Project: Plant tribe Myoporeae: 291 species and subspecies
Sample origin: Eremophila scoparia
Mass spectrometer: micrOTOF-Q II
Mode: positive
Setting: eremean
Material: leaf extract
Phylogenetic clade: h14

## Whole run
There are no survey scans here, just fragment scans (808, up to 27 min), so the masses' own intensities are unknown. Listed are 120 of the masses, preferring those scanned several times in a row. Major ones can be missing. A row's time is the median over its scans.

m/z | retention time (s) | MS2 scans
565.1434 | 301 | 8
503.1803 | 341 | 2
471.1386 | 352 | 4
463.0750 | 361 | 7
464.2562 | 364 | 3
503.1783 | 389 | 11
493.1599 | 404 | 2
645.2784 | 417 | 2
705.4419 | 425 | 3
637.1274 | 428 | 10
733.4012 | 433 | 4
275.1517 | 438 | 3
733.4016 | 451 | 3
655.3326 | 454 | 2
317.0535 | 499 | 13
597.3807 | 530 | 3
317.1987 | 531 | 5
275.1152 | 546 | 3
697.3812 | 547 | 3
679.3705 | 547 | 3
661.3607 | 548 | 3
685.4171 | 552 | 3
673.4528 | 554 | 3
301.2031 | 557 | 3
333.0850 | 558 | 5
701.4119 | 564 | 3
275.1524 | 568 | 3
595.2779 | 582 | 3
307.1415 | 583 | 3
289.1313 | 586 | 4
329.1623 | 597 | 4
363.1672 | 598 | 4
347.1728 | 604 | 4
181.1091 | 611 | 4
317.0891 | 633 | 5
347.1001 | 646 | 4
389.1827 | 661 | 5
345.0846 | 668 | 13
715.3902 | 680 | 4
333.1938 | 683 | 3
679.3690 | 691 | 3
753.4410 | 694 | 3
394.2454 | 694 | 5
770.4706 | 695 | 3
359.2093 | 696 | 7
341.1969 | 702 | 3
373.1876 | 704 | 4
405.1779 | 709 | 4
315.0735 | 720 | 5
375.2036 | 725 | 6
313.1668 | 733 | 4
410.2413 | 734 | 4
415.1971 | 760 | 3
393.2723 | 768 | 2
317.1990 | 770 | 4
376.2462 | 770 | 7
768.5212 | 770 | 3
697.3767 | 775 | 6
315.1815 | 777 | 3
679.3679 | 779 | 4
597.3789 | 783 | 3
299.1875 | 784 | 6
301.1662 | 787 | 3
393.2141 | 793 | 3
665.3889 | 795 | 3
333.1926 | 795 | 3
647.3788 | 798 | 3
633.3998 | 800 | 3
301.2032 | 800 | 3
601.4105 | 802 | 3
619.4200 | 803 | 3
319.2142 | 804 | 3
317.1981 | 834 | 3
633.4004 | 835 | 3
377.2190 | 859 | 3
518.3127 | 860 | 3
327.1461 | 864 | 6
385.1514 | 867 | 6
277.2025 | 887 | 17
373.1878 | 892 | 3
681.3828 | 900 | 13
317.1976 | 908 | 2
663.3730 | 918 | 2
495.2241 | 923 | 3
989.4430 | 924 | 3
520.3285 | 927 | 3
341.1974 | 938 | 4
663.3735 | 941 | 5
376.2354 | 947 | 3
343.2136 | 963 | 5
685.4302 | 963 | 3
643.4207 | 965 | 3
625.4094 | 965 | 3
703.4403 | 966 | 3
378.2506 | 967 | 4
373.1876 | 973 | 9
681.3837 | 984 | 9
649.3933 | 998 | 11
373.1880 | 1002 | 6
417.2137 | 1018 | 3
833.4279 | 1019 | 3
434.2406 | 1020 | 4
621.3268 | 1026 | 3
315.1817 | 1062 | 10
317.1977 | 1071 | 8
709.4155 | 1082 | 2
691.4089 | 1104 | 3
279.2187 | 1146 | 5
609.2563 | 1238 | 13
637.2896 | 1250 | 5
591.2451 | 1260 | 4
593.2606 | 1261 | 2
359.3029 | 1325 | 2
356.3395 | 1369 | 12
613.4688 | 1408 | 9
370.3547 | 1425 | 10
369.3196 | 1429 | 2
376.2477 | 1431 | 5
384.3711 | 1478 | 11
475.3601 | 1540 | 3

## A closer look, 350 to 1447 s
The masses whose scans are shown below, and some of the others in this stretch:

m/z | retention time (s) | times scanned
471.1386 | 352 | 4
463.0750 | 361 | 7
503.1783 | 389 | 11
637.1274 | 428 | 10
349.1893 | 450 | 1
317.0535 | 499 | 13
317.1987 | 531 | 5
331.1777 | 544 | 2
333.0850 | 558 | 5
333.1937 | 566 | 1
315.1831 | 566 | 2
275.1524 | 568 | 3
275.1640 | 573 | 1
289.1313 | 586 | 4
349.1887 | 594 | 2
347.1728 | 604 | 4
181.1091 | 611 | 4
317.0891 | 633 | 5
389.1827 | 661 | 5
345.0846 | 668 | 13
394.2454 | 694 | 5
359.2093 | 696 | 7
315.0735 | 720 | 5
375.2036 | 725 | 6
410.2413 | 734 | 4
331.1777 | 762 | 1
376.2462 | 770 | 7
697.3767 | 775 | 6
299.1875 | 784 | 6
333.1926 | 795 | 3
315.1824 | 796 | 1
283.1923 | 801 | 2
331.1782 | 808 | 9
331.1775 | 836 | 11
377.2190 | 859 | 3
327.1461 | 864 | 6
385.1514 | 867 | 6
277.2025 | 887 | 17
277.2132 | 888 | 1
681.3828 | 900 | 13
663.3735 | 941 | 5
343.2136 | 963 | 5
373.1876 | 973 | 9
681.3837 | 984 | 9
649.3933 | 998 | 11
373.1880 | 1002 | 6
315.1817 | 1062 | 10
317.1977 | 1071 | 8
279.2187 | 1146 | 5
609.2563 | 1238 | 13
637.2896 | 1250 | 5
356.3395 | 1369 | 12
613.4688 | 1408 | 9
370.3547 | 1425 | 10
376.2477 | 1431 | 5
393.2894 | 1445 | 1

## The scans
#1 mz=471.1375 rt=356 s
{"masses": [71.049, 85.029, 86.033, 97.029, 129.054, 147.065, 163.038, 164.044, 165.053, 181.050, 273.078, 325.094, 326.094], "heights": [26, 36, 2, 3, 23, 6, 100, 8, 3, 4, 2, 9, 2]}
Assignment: Reads as metal adduct ion.

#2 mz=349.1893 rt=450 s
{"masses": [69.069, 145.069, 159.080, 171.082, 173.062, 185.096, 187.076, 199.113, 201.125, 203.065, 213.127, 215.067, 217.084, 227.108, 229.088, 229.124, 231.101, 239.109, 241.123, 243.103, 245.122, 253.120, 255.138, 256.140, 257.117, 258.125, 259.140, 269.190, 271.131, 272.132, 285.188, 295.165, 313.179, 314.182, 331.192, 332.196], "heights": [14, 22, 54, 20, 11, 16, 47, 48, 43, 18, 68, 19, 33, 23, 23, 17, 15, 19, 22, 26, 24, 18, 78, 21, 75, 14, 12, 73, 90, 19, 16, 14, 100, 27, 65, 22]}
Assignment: Likely calcium adduct ion: CaC16H32NO3Na+.

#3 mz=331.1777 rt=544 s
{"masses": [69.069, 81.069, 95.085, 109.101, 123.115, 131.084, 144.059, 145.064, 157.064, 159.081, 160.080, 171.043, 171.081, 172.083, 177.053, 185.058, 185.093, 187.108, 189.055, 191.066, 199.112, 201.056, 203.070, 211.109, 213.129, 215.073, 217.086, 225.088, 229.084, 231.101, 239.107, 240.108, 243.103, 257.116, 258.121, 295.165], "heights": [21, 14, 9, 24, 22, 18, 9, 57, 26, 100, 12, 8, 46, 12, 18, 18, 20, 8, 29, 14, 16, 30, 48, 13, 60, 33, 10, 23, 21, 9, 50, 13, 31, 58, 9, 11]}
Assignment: Likely calcium adduct ion: CaC15H31O5+.

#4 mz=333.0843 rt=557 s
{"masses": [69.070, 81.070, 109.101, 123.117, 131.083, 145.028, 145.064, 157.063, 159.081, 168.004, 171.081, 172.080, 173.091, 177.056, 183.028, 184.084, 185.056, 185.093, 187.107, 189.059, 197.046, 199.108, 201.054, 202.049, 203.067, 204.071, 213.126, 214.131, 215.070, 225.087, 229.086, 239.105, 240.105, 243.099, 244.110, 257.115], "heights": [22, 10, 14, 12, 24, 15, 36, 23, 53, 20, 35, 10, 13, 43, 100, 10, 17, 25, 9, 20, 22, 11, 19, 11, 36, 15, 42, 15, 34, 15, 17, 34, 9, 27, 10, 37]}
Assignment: Likely calcium adduct ion: CaC12H21O8+.

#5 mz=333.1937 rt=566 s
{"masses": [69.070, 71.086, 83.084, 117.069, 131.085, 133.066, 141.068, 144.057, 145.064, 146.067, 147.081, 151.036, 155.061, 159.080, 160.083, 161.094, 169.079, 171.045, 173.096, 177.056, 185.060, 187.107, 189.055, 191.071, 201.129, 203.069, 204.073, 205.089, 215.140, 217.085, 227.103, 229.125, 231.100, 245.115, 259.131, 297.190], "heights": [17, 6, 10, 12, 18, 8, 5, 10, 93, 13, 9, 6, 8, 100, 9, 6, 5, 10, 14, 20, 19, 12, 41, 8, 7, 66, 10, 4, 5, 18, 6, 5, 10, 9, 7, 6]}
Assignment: Likely calcium adduct ion: CaC13H31N3O4+.

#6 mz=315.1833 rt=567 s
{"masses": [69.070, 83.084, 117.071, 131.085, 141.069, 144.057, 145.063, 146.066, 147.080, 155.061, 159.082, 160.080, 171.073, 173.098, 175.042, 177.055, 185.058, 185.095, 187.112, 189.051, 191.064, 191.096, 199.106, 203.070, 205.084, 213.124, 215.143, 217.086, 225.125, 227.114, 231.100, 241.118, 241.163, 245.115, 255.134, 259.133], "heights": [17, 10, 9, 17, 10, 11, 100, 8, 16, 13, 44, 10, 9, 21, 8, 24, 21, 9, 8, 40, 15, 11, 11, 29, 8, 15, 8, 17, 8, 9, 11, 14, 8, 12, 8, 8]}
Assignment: Likely calcium adduct ion: CaC15H31O4+.

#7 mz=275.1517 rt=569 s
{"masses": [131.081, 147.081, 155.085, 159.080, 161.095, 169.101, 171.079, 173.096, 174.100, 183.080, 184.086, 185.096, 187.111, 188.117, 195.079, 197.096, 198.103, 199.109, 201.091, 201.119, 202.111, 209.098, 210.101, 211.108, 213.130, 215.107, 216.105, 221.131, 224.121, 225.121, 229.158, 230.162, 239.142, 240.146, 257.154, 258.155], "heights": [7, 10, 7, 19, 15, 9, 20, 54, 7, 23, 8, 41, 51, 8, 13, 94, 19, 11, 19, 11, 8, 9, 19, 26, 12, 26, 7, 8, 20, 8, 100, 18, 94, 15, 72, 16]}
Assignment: Likely calcium adduct ion: CaC12H27O4+.

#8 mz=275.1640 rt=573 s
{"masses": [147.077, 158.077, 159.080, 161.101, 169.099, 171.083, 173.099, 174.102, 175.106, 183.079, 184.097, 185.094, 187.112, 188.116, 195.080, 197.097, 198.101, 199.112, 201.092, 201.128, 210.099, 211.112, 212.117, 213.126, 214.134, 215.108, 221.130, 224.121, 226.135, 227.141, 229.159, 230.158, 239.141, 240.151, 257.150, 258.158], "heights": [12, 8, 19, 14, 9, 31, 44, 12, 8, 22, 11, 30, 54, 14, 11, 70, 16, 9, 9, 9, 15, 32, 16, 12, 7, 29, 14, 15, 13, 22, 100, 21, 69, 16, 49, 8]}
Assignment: Ion C17H23O3+, likely [M+H]+ of C17H22O3; structure open.
Peak assignments: 159.080 = C11H11O+ | 185.094 = C13H13O+ | 187.112 = C13H15O+ | 195.080 = C14H11O+ | 197.097 = C14H13O+ | 199.112 = C14H15O+ | 201.092 = C13H13O2+ | 201.128 = C14H17O+ | 211.112 = C15H15O+ | 213.126 = C15H17O+ | 215.108 = C14H15O2+ | 221.130 = C17H17+ | 227.141 = C16H19O+ | 229.159 = C16H21O+ | 239.141 = C17H19O+

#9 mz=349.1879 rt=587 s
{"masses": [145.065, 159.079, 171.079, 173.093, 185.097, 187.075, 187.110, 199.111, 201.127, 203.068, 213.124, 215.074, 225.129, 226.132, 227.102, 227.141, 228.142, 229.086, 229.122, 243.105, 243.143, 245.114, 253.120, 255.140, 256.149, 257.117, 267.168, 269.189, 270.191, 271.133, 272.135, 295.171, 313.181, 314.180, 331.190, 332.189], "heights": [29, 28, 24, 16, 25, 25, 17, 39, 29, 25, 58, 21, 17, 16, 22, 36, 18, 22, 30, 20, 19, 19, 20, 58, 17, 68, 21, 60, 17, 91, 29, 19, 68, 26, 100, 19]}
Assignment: Likely calcium adduct ion: CaC16H32NO3Na+.

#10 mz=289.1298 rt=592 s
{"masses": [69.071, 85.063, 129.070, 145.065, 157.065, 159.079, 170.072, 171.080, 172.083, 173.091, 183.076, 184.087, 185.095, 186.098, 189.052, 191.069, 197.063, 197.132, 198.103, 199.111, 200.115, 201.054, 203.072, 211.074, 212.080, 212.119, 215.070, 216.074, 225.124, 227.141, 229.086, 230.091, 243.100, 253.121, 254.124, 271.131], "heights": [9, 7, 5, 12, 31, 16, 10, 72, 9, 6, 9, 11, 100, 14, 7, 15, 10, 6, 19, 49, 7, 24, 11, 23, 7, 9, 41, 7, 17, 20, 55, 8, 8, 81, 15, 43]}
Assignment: Likely calcium adduct ion: CaC10H26O5Na+.

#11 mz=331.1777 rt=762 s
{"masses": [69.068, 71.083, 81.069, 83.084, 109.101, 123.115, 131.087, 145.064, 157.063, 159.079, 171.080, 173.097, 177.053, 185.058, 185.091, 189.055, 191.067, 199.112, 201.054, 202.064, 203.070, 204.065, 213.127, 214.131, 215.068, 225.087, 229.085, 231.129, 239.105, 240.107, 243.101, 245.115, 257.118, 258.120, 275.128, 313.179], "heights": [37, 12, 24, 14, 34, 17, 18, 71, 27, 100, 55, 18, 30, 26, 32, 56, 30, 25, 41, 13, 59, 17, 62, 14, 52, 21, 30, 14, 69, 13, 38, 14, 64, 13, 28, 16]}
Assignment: Likely calcium adduct ion: CaC15H31O5+.

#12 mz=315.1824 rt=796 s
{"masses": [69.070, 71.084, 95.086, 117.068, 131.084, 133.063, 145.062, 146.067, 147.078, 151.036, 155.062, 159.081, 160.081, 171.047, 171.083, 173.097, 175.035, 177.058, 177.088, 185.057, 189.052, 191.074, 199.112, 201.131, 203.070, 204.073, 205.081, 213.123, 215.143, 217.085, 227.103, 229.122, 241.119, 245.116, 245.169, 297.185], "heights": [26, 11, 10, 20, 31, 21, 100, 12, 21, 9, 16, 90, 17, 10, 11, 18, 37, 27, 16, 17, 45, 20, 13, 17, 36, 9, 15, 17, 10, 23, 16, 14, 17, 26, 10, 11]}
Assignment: Likely calcium adduct ion: CaC15H31O4+.

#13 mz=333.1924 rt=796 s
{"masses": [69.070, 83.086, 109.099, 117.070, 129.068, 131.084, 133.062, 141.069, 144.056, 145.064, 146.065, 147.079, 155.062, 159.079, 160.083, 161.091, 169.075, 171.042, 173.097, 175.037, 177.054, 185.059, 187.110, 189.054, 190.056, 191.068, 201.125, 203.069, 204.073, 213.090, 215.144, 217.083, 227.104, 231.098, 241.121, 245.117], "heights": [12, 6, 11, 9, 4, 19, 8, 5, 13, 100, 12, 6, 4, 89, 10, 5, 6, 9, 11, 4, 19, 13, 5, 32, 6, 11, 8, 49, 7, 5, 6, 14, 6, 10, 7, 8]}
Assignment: Likely calcium adduct ion: CaC13H31N3O4+.

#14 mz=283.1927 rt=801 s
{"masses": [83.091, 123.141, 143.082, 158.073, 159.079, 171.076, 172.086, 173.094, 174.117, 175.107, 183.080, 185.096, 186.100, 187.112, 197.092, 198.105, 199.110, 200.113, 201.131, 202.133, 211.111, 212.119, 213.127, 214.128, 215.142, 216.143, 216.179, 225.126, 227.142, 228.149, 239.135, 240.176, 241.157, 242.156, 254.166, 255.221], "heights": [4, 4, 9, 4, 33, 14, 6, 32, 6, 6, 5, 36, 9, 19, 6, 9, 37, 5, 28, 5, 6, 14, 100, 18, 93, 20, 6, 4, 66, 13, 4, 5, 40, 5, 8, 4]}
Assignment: Likely calcium adduct ion: CaC13H29N3O+.

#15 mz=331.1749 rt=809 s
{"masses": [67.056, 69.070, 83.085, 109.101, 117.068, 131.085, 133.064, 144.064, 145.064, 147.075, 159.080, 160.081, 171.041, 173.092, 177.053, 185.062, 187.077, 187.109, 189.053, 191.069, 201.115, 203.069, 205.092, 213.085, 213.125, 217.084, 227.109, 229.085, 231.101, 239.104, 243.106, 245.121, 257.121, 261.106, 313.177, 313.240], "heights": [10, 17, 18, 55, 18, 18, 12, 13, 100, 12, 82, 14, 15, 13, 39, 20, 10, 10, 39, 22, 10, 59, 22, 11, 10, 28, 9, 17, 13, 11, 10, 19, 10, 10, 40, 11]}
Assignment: Likely calcium adduct ion: CaC15H31O5+.

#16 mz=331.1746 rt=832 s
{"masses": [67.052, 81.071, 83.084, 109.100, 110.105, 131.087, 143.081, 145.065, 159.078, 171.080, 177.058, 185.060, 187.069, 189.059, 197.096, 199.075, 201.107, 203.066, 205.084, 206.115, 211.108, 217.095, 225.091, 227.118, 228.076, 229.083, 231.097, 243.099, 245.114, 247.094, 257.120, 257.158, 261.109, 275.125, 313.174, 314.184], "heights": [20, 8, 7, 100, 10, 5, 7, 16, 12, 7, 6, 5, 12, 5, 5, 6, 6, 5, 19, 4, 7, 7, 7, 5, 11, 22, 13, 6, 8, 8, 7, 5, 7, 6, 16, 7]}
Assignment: Best ion formula, uncertain: C16H27O7+. This spectrum alone may not be enough to confirm it.
Peak assignments: 81.071 = C6H9+ | 83.084 = C6H11+ | 109.100 = C8H13+ | 131.087 = C10H11+ | 145.065 = C10H9O+ | 159.078 = C11H11O+ | 171.080 = C12H11O+ | 197.096 = C14H13O+ | 199.075 = C13H11O2+ | 229.083 = C14H13O3+ | 243.099 = C15H15O3+ | 247.094 = C14H15O4+ | 261.109 = C15H17O4+

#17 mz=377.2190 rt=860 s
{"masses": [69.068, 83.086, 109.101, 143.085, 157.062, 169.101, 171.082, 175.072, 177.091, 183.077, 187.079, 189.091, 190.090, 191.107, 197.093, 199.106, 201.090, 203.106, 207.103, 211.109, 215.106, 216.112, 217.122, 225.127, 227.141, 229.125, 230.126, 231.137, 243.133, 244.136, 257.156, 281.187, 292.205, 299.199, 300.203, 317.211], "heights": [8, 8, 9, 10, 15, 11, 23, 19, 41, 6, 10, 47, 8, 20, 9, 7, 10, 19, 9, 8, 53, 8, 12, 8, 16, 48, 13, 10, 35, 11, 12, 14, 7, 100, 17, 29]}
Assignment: Likely calcium adduct ion: CaC18H33N4O2+.

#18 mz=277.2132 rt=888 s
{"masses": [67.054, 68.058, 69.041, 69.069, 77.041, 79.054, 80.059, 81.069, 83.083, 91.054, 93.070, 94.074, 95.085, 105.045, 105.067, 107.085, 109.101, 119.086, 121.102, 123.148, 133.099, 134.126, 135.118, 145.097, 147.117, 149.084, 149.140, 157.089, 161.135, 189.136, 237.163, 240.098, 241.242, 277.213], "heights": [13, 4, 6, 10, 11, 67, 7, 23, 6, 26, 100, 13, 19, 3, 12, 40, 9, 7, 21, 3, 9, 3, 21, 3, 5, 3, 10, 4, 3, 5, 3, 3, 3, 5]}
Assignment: Tentatively the lipid FA 18:3;O (C18H30O3, [M+H-H2O]+).
Peak assignments: 67.054 = C5H7+ | 69.069 = C5H9+ | 79.054 = C6H7+ | 81.069 = C6H9+ | 91.054 = C7H7+ | 93.070 = C7H9+ | 95.085 = C7H11+ | 107.085 = C8H11+ | 109.101 = C8H13+ | 119.086 = C9H11+ | 121.102 = C9H13+ | 135.118 = C10H15+ | 147.117 = C11H15+ | 277.213 = C18H29O2+ (precursor)

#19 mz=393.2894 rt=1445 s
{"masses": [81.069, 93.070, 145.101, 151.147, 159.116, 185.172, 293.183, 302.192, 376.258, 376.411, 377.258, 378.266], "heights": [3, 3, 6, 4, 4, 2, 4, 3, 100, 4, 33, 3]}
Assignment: Best ion formula, uncertain: C21H37N4O3+.
Structure candidates for C21H33N3O3 [M+NH4]+, most likely first: CC(C)(C)C(=O)Nc1cc(NC(=O)C(C)(C)C)cc(NC(=O)C(C)(C)C)c1, p=36% | other, p=64%
Peak assignments: 145.101 = C11H13+ | 376.258 = C21H34N3O3+ | 377.258 = C20H33N4O3+

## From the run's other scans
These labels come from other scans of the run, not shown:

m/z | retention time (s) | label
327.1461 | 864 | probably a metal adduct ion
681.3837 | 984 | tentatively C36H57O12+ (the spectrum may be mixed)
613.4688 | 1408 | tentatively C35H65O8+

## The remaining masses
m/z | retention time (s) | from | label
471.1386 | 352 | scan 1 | probably a metal adduct ion
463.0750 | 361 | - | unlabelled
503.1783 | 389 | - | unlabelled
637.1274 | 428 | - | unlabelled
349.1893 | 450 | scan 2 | probably a calcium adduct ion
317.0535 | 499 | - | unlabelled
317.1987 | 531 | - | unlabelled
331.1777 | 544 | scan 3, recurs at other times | probably a calcium adduct ion (perhaps background, or a peak's tail)
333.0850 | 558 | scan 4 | probably a calcium adduct ion
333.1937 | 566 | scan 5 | probably a calcium adduct ion
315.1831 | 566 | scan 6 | probably a calcium adduct ion
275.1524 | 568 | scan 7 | probably a calcium adduct ion
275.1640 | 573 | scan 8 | probably C17H22O3 [M+H]+
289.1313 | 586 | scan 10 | probably a calcium adduct ion
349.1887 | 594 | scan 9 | probably a calcium adduct ion
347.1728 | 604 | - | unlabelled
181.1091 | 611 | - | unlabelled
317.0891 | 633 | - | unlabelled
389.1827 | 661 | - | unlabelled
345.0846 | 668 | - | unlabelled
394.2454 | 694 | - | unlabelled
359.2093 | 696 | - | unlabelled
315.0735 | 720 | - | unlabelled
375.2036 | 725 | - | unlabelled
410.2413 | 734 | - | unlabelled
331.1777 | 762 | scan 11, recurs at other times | probably a calcium adduct ion (perhaps background, or a peak's tail)
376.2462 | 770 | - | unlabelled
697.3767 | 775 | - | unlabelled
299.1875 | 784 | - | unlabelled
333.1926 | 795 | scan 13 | probably a calcium adduct ion
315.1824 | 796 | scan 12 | probably a calcium adduct ion
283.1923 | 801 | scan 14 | probably a calcium adduct ion
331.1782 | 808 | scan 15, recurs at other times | probably a calcium adduct ion (perhaps background, or a peak's tail)
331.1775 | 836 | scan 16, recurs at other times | tentatively C16H27O7+ (perhaps background, or a peak's tail)
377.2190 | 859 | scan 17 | probably a calcium adduct ion
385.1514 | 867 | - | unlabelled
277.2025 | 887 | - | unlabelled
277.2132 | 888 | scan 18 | tentatively FA 18:3;O, C18H30O3 [M+H-H2O]+
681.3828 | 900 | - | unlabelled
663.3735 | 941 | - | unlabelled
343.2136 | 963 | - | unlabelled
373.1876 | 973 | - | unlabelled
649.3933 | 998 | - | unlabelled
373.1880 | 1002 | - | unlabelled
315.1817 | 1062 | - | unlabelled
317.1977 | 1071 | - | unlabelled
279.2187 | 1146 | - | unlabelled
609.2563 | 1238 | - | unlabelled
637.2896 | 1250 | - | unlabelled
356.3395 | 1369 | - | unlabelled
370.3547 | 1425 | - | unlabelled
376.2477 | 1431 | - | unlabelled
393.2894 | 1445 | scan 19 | tentatively C21H37N4O3+